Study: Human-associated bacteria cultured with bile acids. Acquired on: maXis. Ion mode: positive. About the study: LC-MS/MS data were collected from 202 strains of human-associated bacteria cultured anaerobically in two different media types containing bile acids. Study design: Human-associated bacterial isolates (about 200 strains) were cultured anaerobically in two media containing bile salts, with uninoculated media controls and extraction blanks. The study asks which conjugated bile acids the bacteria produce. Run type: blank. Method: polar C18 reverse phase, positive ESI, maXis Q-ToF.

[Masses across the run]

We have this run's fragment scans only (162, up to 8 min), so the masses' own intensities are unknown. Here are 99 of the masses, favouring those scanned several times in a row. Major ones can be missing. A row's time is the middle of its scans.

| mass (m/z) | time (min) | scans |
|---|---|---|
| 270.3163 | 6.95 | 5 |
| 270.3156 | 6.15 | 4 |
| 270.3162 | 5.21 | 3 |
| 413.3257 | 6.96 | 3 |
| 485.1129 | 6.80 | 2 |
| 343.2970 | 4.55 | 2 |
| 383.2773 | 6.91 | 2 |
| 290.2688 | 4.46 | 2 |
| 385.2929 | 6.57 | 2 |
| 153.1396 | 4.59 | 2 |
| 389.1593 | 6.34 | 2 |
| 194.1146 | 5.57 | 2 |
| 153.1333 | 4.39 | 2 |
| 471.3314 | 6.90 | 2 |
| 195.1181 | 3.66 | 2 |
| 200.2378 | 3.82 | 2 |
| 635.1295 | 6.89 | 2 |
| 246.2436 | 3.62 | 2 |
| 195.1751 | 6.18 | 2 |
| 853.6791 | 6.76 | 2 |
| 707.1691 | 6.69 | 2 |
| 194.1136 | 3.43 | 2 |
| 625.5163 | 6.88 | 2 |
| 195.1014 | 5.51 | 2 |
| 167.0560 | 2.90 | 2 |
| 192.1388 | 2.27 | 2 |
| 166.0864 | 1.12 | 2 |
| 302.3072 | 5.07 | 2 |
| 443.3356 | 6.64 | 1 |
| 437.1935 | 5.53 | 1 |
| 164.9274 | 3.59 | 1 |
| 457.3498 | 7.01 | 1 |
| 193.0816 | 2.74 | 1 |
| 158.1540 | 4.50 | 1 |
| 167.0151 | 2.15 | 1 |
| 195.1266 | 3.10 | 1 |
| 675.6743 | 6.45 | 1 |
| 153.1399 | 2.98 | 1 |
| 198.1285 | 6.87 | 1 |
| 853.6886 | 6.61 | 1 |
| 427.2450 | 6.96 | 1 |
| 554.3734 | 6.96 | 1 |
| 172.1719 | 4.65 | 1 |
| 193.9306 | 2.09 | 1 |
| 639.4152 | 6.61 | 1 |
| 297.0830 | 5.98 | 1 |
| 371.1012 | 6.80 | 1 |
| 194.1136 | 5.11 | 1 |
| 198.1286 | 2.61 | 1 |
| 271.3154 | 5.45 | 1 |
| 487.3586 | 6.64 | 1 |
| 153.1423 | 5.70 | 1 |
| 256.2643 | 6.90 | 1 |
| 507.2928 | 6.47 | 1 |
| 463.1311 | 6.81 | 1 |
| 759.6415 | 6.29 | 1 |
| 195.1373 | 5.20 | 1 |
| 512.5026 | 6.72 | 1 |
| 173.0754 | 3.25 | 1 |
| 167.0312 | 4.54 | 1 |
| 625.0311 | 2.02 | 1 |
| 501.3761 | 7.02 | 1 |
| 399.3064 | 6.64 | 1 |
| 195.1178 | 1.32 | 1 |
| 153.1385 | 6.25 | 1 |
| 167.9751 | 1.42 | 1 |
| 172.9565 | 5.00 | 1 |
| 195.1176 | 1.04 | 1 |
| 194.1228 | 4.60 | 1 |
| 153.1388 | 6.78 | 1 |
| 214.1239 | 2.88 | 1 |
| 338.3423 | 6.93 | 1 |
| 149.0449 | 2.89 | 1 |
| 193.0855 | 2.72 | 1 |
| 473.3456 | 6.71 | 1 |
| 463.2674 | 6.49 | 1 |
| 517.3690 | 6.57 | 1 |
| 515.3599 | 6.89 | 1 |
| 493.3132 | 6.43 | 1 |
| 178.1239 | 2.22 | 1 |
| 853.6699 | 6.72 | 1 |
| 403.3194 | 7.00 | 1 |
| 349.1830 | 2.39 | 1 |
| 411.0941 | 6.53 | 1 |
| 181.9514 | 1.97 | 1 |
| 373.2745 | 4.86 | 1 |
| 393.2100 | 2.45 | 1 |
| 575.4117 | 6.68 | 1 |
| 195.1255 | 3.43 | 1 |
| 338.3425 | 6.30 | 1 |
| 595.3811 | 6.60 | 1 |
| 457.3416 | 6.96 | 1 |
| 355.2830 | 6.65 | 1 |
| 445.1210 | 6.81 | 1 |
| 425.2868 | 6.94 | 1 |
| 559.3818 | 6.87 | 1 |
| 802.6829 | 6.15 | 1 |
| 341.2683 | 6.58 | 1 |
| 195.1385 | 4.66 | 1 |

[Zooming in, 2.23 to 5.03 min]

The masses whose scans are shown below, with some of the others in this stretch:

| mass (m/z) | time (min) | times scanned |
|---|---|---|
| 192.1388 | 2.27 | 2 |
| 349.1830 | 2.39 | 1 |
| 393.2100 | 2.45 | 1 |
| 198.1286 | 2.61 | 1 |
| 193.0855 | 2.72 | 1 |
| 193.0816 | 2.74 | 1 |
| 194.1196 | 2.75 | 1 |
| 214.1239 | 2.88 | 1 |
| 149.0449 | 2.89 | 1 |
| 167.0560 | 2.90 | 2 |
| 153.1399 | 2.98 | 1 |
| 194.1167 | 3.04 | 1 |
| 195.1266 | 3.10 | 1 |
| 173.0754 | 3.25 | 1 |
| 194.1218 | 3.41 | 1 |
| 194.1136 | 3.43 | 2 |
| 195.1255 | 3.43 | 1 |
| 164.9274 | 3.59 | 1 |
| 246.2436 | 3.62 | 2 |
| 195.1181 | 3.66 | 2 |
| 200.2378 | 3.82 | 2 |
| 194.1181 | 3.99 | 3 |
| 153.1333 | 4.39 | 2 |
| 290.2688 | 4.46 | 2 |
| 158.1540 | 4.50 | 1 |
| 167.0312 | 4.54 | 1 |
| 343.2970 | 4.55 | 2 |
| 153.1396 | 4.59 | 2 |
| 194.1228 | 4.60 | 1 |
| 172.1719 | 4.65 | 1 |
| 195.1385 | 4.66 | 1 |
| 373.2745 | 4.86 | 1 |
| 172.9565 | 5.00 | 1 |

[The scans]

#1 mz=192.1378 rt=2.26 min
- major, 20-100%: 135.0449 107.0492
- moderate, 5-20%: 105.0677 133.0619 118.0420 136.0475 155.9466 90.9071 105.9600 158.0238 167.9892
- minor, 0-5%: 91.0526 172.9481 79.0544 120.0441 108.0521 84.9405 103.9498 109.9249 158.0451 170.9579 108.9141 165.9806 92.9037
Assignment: Composition C12H18NO+; not identified further. This scan alone may not settle the call. Some main peaks are unassigned, so the spectrum may be mixed.

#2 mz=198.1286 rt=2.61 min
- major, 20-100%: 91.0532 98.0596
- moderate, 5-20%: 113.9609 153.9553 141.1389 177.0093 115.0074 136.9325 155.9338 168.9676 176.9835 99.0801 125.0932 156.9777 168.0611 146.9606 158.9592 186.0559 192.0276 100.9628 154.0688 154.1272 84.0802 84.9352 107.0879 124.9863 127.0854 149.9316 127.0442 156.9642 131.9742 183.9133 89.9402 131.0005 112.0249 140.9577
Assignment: Composition C14H16N+; not identified further. This scan alone may not settle the call.

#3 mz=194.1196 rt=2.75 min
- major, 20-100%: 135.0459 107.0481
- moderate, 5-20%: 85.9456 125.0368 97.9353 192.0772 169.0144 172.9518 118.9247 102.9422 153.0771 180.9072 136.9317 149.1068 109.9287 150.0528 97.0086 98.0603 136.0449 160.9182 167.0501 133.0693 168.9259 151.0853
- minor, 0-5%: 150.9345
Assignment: Precursor loses C3H9N to 135.0459. Low-mass fragments fit 98.0603 C5H8NO+.

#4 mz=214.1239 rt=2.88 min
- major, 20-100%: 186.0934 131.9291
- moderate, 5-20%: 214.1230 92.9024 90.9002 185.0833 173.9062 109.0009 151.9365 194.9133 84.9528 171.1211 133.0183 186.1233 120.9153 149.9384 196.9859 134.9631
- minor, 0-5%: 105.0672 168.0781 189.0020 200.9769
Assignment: Composition C14H16NO+; not identified further. This scan alone may not settle the call. Some main peaks are unassigned, so the spectrum may be mixed.

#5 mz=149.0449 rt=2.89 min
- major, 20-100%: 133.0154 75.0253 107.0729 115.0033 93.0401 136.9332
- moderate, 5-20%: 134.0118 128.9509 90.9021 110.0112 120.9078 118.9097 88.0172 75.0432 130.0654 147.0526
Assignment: Best ion formula, uncertain: C6H13S2+. This scan alone may not settle the call. Some main peaks are unassigned, so the spectrum may be mixed.

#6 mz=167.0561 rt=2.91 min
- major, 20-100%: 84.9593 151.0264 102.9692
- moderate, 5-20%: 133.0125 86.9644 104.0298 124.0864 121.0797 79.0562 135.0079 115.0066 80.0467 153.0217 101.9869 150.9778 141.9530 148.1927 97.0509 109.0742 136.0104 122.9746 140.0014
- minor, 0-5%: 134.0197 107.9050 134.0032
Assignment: Best ion formula, uncertain: C5H11O6+. This scan alone may not settle the call. Some main peaks are unassigned, so the spectrum may be mixed.

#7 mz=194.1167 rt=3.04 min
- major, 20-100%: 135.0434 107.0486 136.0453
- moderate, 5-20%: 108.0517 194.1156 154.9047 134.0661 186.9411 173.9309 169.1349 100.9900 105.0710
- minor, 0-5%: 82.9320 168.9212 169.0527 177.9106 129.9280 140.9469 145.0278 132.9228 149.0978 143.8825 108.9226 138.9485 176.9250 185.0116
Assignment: Composition C11H16NO2+; not identified further. This scan alone may not settle the call. Confidence 0.96.
Chance of each structure:
(4-carboxyphenyl)methyl-trimethylazanium, C[N+](C)(C)Cc1ccc(C(=O)O)cc1 as [M]+: 13%
2-phenyl-2-(trimethylazaniumyl)acetate, C[N+](C)(C)C(C(=O)[O-])c1ccccc1 as [M+H]+: 3%
C[N+](C)(C)CC(=O)c1ccc(O)cc1 as [M]+ (in silico): 3%
not listed: 81%
Assigned peaks:
194.1156 C11H16NO2+ precursor
135.0434 C8H7O2+ (loss of C3H9N)
107.0486 C7H7O+ (loss of C4H9NO)

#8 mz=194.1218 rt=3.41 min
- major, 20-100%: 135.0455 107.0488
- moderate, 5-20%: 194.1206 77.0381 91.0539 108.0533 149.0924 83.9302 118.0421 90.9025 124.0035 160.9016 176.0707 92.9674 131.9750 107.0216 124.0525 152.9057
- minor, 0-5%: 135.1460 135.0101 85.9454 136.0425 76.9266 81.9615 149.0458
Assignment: Not annotated.

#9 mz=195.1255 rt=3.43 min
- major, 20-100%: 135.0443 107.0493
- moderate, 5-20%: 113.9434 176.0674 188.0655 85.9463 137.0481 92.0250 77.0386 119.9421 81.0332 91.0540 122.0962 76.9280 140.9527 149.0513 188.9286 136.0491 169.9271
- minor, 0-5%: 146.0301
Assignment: Low-mass fragments fit 122.0962 C8H12N+.

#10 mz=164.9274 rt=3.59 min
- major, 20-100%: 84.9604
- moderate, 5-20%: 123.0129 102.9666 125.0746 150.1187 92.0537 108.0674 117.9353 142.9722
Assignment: Best ion formula, uncertain: C2H4Cl3O2+. Confidence 0.73.
Chance of each structure for C2H3Cl3O2 [M+H]+:
1,2,2-trichloroethane-1,1-diol, OC(O)(Cl)C(Cl)Cl: 20%
Chloral, OC(O)C(Cl)(Cl)Cl: 5%
not listed: 75%
Assigned peaks:
84.9604 CH3Cl2+ (loss of CHClO2)

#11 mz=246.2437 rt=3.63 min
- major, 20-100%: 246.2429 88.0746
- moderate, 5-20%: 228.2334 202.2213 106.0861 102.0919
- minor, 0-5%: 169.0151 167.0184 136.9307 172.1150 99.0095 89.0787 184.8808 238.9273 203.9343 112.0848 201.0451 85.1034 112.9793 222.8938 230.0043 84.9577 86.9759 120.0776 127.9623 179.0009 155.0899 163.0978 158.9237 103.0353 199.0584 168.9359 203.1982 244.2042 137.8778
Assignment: Best ion formula, uncertain: C14H32NO2+.

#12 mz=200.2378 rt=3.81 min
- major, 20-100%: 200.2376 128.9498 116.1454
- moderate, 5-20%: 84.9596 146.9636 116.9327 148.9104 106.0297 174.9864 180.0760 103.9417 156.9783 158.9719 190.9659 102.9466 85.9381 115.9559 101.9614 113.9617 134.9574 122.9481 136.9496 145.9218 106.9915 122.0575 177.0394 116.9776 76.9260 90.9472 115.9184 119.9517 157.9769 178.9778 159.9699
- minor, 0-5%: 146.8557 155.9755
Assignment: Best ion formula, uncertain: C13H30N+.

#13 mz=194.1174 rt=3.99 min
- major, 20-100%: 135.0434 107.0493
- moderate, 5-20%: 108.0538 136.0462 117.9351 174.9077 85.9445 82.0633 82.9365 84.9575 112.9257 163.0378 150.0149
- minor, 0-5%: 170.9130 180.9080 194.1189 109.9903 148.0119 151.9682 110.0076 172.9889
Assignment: Composition C11H16NO2+; not identified further. This scan alone may not settle the call. Confidence 0.97.
Assigned peaks:
194.1189 C11H16NO2+ precursor
135.0434 C8H7O2+ (loss of C3H9N)
107.0493 C7H7O+ (loss of C4H9NO)

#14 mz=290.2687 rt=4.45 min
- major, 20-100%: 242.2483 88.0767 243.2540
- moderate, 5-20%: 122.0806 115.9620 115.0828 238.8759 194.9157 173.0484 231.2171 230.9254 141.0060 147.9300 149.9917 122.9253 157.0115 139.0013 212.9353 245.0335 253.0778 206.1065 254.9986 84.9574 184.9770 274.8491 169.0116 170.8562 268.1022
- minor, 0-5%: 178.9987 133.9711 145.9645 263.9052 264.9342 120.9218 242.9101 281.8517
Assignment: Best ion formula, uncertain: C16H36NO3+. Confidence 0.87.
Assigned peaks:
242.2483 C15H32NO+ (loss of CH4O2)
122.0806 C4H12NO3+

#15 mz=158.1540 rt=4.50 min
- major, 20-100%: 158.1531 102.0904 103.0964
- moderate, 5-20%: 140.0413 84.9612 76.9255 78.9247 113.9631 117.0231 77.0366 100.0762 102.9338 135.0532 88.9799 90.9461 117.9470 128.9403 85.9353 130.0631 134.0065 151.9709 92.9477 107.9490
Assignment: Best ion formula, uncertain: C9H20NO+.

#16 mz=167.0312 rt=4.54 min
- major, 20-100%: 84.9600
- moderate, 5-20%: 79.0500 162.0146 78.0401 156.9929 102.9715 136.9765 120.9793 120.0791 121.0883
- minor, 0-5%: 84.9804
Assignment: Reads as inorganic or metal-containing ion. This scan alone may not settle the call. Confidence 0.75.

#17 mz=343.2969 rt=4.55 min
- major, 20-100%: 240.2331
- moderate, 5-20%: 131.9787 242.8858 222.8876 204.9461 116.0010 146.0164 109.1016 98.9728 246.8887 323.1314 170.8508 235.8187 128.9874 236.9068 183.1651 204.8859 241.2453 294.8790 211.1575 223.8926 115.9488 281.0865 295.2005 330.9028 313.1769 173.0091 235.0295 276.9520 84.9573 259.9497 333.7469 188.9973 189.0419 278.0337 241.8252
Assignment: Best ion formula, uncertain: C19H39N2O3+. Confidence 0.90. Likely class: Carboxylic acids and derivatives.
Assigned peaks:
240.2331 C15H30NO+
109.1016 C8H13+

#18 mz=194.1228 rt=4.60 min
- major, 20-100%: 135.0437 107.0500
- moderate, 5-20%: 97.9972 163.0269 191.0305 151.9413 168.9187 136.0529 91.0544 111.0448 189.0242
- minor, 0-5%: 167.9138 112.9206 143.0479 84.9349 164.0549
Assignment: Unknown.

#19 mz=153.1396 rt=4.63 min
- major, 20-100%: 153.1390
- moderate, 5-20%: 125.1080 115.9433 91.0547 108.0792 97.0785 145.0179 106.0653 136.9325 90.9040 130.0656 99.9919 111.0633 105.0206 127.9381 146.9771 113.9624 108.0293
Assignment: Best ion formula, uncertain: C9H17N2+. This scan alone may not settle the call.

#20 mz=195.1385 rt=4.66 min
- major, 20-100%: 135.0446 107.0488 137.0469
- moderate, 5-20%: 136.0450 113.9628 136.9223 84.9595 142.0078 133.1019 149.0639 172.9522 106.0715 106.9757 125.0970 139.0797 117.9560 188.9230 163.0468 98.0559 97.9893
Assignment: Best ion formula, uncertain: C12H19O2+. This scan alone may not settle the call. Some main peaks are unassigned, so the spectrum may be mixed.

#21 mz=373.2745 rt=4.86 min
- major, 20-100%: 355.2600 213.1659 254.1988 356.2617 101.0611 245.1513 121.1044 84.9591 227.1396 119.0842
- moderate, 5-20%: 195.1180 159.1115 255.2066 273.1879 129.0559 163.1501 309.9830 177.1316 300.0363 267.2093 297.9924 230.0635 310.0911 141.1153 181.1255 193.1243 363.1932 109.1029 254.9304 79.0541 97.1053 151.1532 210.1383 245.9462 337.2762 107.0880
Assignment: Best ion formula, uncertain: C24H37O3+. Some main peaks are unassigned, so the spectrum may be mixed.

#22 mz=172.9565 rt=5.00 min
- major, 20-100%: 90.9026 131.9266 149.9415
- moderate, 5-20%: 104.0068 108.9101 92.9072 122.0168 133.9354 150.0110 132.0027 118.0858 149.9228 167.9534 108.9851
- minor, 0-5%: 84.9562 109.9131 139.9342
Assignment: Reads as inorganic or metal-containing ion. Confidence 0.80.

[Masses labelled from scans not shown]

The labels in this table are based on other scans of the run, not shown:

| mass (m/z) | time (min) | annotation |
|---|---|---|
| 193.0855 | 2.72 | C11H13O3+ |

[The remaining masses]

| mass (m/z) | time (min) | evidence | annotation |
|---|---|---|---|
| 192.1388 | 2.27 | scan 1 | probably C12H18NO+ (the spectrum may be mixed) |
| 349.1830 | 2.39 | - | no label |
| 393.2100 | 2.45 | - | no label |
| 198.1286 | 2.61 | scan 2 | probably C14H16N+ |
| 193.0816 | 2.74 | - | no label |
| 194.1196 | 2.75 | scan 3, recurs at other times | no label (perhaps background, or a peak's tail) |
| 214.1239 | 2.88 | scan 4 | probably C14H16NO+ (the spectrum may be mixed) |
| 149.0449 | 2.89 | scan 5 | tentatively C6H13S2+ (the spectrum may be mixed) |
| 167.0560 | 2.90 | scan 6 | tentatively C5H11O6+ (the spectrum may be mixed) |
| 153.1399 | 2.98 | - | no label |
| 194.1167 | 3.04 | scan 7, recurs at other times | probably C11H16NO2+ (perhaps background, or a peak's tail) |
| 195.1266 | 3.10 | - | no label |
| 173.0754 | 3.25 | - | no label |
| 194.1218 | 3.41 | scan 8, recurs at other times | no label (perhaps background, or a peak's tail) |
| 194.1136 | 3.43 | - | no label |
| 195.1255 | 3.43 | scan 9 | no label |
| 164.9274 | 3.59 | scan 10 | tentatively C2H4Cl3O2+ |
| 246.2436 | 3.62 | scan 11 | tentatively C14H32NO2+ |
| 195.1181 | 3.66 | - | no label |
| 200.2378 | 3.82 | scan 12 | tentatively C13H30N+ |
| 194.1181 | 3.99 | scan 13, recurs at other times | probably C11H16NO2+ (perhaps background, or a peak's tail) |
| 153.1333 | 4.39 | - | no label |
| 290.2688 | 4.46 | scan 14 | tentatively C16H36NO3+ |
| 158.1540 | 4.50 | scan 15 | tentatively C9H20NO+ |
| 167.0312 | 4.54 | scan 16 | probably an inorganic or metal-containing ion |
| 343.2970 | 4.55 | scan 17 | tentatively C19H39N2O3+ |
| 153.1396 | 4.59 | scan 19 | tentatively C9H17N2+ |
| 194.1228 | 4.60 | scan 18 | no label |
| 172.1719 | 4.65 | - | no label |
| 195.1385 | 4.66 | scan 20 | tentatively C12H19O2+ (the spectrum may be mixed) |
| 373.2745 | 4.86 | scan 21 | tentatively C24H37O3+ (the spectrum may be mixed) |
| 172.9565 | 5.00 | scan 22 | probably an inorganic or metal-containing ion |